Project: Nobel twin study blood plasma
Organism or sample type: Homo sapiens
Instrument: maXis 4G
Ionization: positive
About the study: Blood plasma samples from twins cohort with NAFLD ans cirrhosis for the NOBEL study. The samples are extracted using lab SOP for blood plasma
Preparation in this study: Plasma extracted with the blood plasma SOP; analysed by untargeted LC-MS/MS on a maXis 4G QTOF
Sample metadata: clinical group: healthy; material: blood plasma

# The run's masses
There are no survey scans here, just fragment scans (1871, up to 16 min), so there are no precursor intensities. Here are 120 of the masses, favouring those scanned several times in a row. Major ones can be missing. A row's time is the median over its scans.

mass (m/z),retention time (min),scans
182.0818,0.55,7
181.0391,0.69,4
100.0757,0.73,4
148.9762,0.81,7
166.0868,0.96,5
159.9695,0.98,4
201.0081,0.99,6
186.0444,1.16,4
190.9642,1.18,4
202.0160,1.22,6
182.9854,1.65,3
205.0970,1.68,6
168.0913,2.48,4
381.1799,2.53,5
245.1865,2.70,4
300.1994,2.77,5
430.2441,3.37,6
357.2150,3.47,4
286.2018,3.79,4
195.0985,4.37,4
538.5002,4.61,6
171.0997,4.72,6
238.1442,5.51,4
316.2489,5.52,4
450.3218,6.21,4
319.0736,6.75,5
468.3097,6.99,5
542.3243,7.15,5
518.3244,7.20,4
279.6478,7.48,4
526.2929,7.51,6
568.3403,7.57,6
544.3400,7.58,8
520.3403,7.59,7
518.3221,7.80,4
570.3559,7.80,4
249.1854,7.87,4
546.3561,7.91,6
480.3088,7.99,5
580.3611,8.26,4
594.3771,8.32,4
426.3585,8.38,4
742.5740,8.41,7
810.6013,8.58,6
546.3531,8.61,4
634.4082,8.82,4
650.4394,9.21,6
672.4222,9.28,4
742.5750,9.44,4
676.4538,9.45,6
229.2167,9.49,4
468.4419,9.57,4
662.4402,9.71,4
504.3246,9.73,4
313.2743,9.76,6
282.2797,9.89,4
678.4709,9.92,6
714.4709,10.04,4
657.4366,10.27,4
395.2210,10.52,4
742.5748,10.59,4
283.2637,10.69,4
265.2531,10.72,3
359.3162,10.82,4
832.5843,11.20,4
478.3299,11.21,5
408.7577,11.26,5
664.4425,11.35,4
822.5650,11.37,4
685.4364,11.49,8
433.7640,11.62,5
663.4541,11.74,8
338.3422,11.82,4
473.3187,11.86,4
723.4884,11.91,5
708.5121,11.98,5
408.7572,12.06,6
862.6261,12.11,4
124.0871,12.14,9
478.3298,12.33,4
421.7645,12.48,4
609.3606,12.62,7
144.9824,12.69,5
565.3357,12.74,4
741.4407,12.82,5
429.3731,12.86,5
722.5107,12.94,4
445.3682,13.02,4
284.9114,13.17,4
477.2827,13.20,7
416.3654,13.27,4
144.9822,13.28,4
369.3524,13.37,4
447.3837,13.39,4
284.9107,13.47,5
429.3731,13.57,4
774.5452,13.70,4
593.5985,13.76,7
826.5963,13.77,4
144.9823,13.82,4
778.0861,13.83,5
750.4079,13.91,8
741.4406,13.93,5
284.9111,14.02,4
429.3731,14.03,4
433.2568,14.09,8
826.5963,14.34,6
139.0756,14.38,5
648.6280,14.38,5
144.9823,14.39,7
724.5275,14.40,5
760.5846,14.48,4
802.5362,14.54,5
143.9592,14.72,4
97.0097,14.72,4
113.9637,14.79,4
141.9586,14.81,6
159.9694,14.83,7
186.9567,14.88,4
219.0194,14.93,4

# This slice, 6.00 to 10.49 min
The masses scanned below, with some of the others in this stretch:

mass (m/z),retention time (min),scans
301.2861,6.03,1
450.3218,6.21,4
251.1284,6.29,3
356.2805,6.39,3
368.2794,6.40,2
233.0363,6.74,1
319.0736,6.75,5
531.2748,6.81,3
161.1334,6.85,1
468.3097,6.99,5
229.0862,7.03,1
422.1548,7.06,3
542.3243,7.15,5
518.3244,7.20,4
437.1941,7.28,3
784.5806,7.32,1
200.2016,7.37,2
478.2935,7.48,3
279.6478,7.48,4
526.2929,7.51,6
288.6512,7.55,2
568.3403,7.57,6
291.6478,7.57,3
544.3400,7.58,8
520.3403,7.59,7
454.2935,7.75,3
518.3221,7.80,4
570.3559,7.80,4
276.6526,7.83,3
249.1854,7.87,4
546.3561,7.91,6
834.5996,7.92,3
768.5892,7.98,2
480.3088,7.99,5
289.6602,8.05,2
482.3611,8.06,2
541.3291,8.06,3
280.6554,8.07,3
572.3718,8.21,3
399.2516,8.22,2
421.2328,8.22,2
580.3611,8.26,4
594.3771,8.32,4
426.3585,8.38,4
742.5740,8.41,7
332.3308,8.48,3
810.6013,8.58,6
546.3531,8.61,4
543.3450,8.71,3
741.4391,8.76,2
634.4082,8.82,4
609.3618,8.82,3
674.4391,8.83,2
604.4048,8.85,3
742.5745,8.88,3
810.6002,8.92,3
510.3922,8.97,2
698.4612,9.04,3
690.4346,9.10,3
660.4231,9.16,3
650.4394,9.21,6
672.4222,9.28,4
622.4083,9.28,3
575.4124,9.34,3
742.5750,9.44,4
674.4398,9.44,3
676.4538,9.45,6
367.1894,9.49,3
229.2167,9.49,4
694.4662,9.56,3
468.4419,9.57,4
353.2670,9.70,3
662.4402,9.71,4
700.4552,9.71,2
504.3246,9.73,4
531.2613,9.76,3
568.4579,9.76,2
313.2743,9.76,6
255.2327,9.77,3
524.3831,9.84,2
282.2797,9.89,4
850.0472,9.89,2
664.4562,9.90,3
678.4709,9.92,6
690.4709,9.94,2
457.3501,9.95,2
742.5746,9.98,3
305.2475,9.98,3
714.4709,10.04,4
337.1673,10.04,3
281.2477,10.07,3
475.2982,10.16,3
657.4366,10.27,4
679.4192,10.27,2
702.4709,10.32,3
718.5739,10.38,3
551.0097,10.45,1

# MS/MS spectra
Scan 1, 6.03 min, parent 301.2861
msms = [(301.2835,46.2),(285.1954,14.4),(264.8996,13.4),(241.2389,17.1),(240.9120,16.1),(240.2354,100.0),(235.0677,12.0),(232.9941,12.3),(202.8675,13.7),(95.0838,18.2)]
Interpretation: Best ion formula, uncertain: C17H37N2O2+. Some main peaks are unassigned, so the spectrum may be mixed.

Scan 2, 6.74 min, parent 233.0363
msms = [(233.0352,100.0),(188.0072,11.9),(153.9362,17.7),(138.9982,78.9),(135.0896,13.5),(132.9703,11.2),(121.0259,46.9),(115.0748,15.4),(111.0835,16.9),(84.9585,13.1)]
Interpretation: The ion is C13H10ClO2+. This scan alone may not settle the call. Some main peaks are unassigned, so the spectrum may be mixed.

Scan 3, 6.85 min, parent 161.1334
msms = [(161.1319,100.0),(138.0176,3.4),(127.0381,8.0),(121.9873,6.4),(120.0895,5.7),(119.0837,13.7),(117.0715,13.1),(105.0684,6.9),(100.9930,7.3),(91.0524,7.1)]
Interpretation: The ion is C12H17+. This scan alone may not settle the call.

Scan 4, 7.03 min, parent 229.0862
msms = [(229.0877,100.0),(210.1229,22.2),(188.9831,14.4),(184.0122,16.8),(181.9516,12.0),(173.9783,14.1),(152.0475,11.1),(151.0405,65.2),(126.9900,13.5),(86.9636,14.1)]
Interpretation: Ion C14H13O3+, likely [M+H]+ of C14H12O3; structure open.

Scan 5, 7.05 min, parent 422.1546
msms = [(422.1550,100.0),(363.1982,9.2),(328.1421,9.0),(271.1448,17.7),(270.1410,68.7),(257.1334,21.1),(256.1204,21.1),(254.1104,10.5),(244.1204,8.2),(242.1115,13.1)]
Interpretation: Ion C20H25FN3O4S+, likely [M+H]+ of C20H24FN3O4S; structure open. Confidence 0.82.
Fragment ions:
  242.1115 C11H17FN3S+
  270.1410 C16H17FN3+
  422.1550 precursor
Candidates for C20H24FN3O4S [M+H]+, with the chance of each:
  CC(C)c1nc(N(C)S(C)(=O)=O)nc(-c2ccc(F)cc2)c1C=CC1OCCO1, p=19%
  CCOC(=O)C=Cc1c(-c2ccc(F)cc2)nc(N(C)S(C)(=O)=O)nc1C(C)C, p=6%
  other, p=75%

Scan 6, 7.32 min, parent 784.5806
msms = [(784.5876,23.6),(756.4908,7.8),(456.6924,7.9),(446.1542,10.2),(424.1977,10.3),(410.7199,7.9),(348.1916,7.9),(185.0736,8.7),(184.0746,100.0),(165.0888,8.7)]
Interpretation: Ion C44H83NO8P+, likely [M+H]+ of C44H82NO8P; structure open. Confidence 0.75.
Fragment ions:
  348.1916 C16H31NO5P+
  784.5876 precursor

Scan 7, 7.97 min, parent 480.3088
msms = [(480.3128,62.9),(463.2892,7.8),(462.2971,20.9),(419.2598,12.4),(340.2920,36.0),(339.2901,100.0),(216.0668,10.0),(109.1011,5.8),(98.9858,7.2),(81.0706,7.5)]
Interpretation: [M+H]+ of LPE 18:1, C23H46NO7P (rule-based lipid annotation).
Fragment ions:
  81.0706 C6H9+
  109.1011 C8H13+
  339.2901 C21H39O3+
  462.2971 C23H45NO6P+ loss of H2O
  480.3128 precursor

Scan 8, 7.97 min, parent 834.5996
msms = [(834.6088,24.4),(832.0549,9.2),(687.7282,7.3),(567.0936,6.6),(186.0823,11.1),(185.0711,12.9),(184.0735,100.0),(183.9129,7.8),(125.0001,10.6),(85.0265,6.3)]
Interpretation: Ion C48H85NO8P+, likely [M+H]+ of C48H84NO8P; structure open. Confidence 0.91. Class: Glycerophospholipids.
Fragment ions:
  125.0001 C2H6O4P+
  184.0735 C5H15NO4P+
  834.6088 precursor

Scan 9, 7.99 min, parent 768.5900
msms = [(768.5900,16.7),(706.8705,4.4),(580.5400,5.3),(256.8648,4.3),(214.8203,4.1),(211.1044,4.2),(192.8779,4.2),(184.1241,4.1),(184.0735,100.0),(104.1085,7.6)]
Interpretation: Lipid: PC O-36:4 (C44H82NO7P, [M+H]+). Sum composition; the individual chains are not resolved.
Fragment ions:
  184.0735 C5H15NO4P+
  768.5900 precursor

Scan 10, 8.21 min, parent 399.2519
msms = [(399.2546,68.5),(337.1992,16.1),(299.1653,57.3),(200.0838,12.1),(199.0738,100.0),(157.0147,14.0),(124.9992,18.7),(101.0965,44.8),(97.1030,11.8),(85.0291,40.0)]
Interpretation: Fragments with one fitting formula: 85.0291 C4H5O2+.

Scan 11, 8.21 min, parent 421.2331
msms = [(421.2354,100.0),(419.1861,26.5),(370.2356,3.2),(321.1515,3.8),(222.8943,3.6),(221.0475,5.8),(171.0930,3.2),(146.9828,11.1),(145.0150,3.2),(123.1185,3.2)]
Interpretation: Best ion formula, uncertain: C18H39NaO7P+. This scan alone may not settle the call.

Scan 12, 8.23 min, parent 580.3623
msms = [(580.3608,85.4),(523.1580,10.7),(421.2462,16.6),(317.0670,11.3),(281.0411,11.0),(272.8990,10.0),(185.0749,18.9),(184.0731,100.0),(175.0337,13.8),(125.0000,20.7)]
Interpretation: Best ion formula, uncertain: C28H55NO9P+. Confidence 0.75. Class: Glycerophospholipids.
Fragment ions:
  125.0000 C2H6O4P+
  184.0731 C5H15NO4P+
  281.0411 C9H14O8P+
  580.3608 precursor

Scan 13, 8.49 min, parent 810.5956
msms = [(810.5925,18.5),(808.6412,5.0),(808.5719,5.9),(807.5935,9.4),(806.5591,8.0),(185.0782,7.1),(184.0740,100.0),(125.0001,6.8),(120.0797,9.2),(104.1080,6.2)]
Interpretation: Ion C46H85NO8P+, likely [M+H]+ of C46H84NO8P; structure open. Confidence 0.80.
Fragment ions:
  104.1080 C5H14NO+
  120.0797 C8H10N+
  125.0001 C2H6O4P+
  184.0740 C5H15NO4P+
  810.5925 precursor

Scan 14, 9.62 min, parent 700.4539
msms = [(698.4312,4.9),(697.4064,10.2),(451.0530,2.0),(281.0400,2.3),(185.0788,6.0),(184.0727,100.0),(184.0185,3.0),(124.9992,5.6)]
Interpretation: Best ion formula, uncertain: C37H67NO9P+. Confidence 0.75.
Fragment ions:
  124.9992 C2H6O4P+
  184.0727 C5H15NO4P+

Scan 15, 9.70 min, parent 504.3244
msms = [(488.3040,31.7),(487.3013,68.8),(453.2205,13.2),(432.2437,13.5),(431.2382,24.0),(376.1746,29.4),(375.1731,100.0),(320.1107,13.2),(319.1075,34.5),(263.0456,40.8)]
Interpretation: Best ion formula, uncertain: C29H47NO4P+. This ion alone may not settle the call. Confidence 0.85.
Fragment ions:
  263.0456 C13H12O4P+
  319.1075 C17H20O4P+
  375.1731 C21H28O4P+
  432.2437 C25H37O4P+•

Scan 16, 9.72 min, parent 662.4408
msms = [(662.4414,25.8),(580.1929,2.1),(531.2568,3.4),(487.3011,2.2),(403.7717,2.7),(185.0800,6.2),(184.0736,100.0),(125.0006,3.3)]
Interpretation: Probably PS O-28:2, C34H64NO9P, as [M+H]+. Confidence 0.71.
Fragment ions:
  184.0736 C5H15NO4P+
  185.0800 C9H13O4+
  662.4414 precursor

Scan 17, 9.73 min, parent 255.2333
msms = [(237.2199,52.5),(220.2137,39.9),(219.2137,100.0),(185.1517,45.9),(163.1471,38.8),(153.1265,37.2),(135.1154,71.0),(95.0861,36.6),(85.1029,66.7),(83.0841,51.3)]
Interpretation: The ion is C16H31O2+. This scan alone may not settle the call.

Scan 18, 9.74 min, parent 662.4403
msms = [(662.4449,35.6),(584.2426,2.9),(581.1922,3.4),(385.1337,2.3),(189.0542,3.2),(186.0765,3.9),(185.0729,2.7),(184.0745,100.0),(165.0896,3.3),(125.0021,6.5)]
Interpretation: Tentatively the lipid PS O-28:2 (C34H64NO9P, [M+H]+). Confidence 0.70.

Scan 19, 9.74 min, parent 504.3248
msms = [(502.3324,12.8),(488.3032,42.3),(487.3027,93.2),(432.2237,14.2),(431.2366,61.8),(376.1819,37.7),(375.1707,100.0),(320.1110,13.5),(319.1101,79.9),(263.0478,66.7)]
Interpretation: Best ion formula, uncertain: C29H47NO4P+. This ion alone may not settle the call. Confidence 0.80.
Fragment ions:
  319.1101 C17H20O4P+
  375.1707 C21H28O4P+
  376.1819 C21H29O4P+•
  431.2366 C25H36O4P+ loss of C4H11N

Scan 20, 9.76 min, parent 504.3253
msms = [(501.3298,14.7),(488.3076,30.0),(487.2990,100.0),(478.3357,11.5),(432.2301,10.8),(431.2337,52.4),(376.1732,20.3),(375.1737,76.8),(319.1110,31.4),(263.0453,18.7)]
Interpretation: Best ion formula, uncertain: C29H47NO4P+. This ion alone may not settle the call. Confidence 0.83.
Fragment ions:
  263.0453 C13H12O4P+
  319.1110 C17H20O4P+
  375.1737 C21H28O4P+
  431.2337 C25H36O4P+ loss of C4H11N
  432.2301 C24H35NO4P+ loss of C5H12
  487.2990 C29H44O4P+ loss of NH3
  488.3076 C29H45O4P+•

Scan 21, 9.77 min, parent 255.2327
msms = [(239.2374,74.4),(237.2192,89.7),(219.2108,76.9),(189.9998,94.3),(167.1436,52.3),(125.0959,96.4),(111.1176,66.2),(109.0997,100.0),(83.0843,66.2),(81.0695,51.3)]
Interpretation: The ion is C16H31O2+.

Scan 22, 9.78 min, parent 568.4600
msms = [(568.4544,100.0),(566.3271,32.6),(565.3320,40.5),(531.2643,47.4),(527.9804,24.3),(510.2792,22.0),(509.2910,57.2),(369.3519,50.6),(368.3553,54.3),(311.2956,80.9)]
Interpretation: Best ion formula, uncertain: C33H62NO6+. This scan alone may not settle the call. Some main peaks are unassigned, so the spectrum may be mixed.

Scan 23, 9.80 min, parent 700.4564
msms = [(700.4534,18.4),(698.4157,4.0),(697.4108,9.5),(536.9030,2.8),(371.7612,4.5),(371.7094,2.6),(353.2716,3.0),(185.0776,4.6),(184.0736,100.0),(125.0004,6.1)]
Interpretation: Best ion formula, uncertain: C37H67NO9P+. This scan alone may not settle the call. Confidence 0.72.
Fragment ions:
  125.0004 C2H6O4P+
  184.0736 C5H15NO4P+
  700.4534 precursor

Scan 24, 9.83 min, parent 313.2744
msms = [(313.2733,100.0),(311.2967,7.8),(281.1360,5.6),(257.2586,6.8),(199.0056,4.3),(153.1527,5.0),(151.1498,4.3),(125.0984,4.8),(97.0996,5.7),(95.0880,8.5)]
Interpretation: Best ion formula, uncertain: C19H37O3+.

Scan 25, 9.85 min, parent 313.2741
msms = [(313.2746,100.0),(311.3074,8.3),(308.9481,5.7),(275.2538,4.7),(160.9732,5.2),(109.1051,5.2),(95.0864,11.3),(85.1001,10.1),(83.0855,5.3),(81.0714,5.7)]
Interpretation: Best ion formula, uncertain: C19H37O3+.

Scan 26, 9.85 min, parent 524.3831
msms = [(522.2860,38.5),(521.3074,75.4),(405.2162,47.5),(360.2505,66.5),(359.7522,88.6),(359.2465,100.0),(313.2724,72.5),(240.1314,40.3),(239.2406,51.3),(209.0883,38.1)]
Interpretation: No confident match or formula.

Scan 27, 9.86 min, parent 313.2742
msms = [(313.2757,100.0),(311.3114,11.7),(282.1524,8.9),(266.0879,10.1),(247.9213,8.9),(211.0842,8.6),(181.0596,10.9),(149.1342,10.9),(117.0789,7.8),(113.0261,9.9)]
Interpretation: Best ion formula, uncertain: C19H37O3+.

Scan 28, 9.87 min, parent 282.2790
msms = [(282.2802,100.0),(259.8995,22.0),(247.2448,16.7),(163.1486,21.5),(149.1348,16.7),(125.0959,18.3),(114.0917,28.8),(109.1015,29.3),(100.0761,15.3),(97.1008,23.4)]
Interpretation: Ion C18H36NO+, likely [M+H]+ of C18H35NO; structure open.

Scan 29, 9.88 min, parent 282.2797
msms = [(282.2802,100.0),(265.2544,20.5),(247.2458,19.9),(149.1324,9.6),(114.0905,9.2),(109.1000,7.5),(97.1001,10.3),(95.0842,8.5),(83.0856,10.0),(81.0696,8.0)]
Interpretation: Tentatively the lipid FA 18:1 amide (C18H35NO, [M+H]+). Confidence 0.52.
Fragment ions:
  81.0696 C6H9+
  83.0856 C6H11+
  97.1001 C7H13+
  109.1000 C8H13+
  114.0905 C6H12NO+
  149.1324 C11H17+
  265.2544 C18H33O+ loss of NH3
  282.2802 precursor

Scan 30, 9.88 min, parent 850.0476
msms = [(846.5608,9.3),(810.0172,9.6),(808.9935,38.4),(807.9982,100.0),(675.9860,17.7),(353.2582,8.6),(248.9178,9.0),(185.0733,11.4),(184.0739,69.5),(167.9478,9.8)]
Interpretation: Losses from the precursor: C3H6 to 807.9982.

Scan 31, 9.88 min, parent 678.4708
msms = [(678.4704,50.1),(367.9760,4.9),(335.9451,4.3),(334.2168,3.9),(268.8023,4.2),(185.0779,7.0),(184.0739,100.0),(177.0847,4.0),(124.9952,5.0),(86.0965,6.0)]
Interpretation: Probably PC 27:1;O, C35H68NO9P, as [M+H]+. Confidence 0.73.
Fragment ions:
  86.0965 C5H12N+
  184.0739 C5H15NO4P+
  678.4704 precursor

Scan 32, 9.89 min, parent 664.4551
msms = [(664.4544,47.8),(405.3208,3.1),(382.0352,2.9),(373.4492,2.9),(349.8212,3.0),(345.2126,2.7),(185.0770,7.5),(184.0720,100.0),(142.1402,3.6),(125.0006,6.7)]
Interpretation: Ion C34H67NO9P+, likely [M+H]+ of C34H66NO9P; structure open. This scan alone may not settle the call. Confidence 0.73.
Fragment ions:
  125.0006 C2H6O4P+
  184.0720 C5H15NO4P+
  664.4544 precursor

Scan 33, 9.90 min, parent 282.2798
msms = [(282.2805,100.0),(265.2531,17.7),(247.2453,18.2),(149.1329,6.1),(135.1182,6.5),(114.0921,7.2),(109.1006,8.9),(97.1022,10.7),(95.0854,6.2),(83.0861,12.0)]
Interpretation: The ion is C18H36NO+. Confidence 1.00.
Fragment ions:
  83.0861 C6H11+
  95.0854 C7H11+
  97.1022 C7H13+
  109.1006 C8H13+
  114.0921 C6H12NO+
  149.1329 C11H17+
  265.2531 C18H33O+ loss of NH3
  282.2805 precursor

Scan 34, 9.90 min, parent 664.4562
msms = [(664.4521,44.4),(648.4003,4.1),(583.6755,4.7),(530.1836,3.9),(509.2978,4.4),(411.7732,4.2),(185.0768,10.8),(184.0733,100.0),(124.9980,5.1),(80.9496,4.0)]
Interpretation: Ion C34H67NO9P+, likely [M+H]+ of C34H66NO9P; structure open. Confidence 0.79.
Fragment ions:
  184.0733 C5H15NO4P+
  664.4521 precursor

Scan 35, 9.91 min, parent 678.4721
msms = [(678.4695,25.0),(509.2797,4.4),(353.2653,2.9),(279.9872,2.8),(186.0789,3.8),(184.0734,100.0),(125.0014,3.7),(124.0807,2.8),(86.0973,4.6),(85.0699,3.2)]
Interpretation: Best ion formula, uncertain: C35H69NO9P+. Confidence 0.88. Class: Glycerophospholipids.
Fragment ions:
  86.0973 C5H12N+
  184.0734 C5H15NO4P+
  678.4695 precursor

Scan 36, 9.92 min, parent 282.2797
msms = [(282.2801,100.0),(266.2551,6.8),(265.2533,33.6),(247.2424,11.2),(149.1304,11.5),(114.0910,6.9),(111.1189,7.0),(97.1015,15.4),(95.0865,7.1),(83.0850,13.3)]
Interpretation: Tentatively the lipid FA 18:1 amide (C18H35NO, [M+H]+). Confidence 0.54.
Fragment ions:
  83.0850 C6H11+
  95.0865 C7H11+
  97.1015 C7H13+
  114.0910 C6H12NO+
  247.2424 C18H31+ loss of H2O + NH3
  265.2533 C18H33O+ loss of NH3
  282.2801 precursor

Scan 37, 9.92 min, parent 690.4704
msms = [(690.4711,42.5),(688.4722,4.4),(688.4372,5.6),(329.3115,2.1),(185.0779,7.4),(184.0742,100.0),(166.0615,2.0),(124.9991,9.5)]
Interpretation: The ion is C36H69NO9P+. Confidence 0.94. Class: Glycerophospholipids. This scan alone may not settle the call.
Fragment ions:
  124.9991 C2H6O4P+
  184.0742 C5H15NO4P+
  690.4711 precursor

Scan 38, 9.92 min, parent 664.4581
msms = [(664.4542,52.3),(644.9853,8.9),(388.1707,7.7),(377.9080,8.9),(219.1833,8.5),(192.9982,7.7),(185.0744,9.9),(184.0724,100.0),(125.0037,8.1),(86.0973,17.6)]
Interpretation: Tentatively the lipid PC 26:1;O (C34H66NO9P, [M+H]+). Confidence 0.58.
Fragment ions:
  86.0973 C5H12N+
  184.0724 C5H15NO4P+
  388.1707 C14H31NO9P+
  664.4542 precursor

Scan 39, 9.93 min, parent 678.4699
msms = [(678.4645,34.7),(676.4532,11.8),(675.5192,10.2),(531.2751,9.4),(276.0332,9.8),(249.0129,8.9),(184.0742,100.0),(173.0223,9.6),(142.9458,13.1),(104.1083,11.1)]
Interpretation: Best ion formula, uncertain: C35H69NO9P+. Confidence 0.58. Class: Glycerophospholipids.
Fragment ions:
  184.0742 C5H15NO4P+
  678.4645 precursor

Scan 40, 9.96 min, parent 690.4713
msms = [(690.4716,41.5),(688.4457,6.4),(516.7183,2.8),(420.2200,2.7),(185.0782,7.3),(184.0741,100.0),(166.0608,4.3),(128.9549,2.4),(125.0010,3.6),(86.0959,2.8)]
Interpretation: The ion is C36H69NO9P+. Confidence 0.94. Class: Glycerophospholipids. This scan alone may not settle the call.
Fragment ions:
  184.0741 C5H15NO4P+
  690.4716 precursor

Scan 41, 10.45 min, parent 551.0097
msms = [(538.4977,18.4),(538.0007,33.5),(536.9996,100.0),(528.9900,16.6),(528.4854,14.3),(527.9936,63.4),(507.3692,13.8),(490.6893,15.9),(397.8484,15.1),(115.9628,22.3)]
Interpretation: Unknown.

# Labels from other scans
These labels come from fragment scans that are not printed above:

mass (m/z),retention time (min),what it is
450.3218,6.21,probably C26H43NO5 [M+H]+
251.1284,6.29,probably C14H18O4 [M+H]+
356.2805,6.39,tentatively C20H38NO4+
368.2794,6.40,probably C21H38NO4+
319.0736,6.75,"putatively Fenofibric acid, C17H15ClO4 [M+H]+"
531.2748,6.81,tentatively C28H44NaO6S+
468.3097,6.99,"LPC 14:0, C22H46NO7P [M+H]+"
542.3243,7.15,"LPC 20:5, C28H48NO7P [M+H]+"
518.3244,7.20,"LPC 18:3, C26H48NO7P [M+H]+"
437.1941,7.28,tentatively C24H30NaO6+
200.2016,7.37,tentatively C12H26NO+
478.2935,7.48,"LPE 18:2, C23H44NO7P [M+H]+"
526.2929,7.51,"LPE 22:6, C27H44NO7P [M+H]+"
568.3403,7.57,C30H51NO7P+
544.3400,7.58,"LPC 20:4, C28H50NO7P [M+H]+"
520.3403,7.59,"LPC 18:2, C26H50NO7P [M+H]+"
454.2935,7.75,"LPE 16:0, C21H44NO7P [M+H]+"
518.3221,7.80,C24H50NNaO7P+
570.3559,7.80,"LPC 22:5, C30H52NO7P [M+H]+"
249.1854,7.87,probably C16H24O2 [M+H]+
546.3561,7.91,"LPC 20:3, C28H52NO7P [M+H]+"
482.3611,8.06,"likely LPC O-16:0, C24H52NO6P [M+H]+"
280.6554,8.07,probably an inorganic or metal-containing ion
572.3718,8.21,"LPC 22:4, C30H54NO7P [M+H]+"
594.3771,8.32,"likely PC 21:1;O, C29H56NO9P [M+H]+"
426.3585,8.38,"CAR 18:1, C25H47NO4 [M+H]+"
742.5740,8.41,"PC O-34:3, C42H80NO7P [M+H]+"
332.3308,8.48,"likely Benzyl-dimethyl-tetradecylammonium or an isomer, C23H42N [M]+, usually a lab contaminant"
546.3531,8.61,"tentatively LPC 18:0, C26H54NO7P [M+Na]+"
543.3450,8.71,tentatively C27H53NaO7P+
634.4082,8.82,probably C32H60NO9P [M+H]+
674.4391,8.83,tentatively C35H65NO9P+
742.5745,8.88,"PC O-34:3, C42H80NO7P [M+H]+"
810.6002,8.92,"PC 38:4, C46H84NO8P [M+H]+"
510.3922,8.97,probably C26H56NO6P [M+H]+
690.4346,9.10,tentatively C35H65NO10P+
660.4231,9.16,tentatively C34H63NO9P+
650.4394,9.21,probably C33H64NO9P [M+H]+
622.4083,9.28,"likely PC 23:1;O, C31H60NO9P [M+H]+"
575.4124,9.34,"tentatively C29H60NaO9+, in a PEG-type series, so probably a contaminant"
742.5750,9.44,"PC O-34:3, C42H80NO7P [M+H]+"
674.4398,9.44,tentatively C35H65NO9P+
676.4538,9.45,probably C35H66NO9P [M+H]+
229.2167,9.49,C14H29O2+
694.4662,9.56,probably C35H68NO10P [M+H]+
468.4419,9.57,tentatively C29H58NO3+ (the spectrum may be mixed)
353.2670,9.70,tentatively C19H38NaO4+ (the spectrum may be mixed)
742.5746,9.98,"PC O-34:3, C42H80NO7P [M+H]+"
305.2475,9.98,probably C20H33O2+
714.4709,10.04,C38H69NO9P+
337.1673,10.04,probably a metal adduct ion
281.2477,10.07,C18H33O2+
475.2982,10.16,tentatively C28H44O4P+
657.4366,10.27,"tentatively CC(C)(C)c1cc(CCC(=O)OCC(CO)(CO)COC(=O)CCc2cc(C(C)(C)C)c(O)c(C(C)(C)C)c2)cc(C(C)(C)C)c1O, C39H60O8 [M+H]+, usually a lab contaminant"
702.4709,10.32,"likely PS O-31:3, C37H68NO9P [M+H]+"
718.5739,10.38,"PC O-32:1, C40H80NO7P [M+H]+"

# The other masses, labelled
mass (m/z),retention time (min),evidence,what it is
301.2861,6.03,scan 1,tentatively C17H37N2O2+ (the spectrum may be mixed)
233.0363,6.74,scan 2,probably C13H10ClO2+ (the spectrum may be mixed)
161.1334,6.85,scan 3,probably C12H17+
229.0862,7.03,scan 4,probably C14H12O3 [M+H]+
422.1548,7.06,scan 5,probably C20H24FN3O4S [M+H]+
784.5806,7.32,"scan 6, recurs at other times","probably C44H82NO8P [M+H]+ (perhaps background, or a peak's tail)"
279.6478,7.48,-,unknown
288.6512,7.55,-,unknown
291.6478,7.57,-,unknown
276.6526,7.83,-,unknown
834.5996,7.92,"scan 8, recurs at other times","probably C48H84NO8P [M+H]+ (perhaps background, or a peak's tail)"
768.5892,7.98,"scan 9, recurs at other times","PC O-36:4, C44H82NO7P [M+H]+ (perhaps background, or a peak's tail)"
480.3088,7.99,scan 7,"LPE 18:1, C23H46NO7P [M+H]+"
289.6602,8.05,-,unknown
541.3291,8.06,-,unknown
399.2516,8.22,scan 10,unknown
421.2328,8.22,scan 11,tentatively C18H39NaO7P+
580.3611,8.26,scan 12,tentatively C28H55NO9P+
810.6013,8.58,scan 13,probably C46H84NO8P [M+H]+
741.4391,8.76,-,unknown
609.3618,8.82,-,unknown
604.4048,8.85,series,"likely a PEG-type polymer or detergent, one of a series 44.026 Da apart in neutral mass"
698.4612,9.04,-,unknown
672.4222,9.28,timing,probably [M+Na]+ of the molecule that gives 650.4394 (C33H64NO9P)
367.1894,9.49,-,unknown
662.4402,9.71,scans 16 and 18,"likely PS O-28:2, C34H64NO9P [M+H]+"
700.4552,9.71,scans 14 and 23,tentatively C37H67NO9P+
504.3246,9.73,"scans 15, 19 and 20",tentatively C29H47NO4P+
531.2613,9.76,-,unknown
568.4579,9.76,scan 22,tentatively C33H62NO6+ (the spectrum may be mixed)
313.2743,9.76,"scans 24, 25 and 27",tentatively C19H37O3+
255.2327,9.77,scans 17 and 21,probably C16H31O2+
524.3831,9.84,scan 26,unknown
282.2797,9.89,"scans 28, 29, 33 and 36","tentatively FA 18:1 amide, C18H35NO [M+H]+, usually a lab contaminant"
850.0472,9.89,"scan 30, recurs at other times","unknown (perhaps background, or a peak's tail)"
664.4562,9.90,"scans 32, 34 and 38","tentatively PC 26:1;O, C34H66NO9P [M+H]+"
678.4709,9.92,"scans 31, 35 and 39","likely PC 27:1;O, C35H68NO9P [M+H]+"
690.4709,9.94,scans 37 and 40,probably C36H69NO9P+
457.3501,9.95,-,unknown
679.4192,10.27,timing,"probably [M+Na]+ of the molecule that gives 657.4366 (C39H60O8), usually a lab contaminant"
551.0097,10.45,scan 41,unknown

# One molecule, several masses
- At 9.21 min, 2 masses probably come from one molecule, C33H64NO9P: 650.4394 [M+H]+ and 672.4222 [M+Na]+.
- At 10.27 min, 2 masses probably come from one molecule, tentatively CC(C)(C)c1cc(CCC(=O)OCC(CO)(CO)COC(=O)CCc2cc(C(C)(C)C)c(O)c(C(C)(C)C)c2)cc(C(C)(C)C)c1O (C39H60O8), usually a lab contaminant: 657.4366 [M+H]+ and 679.4192 [M+Na]+.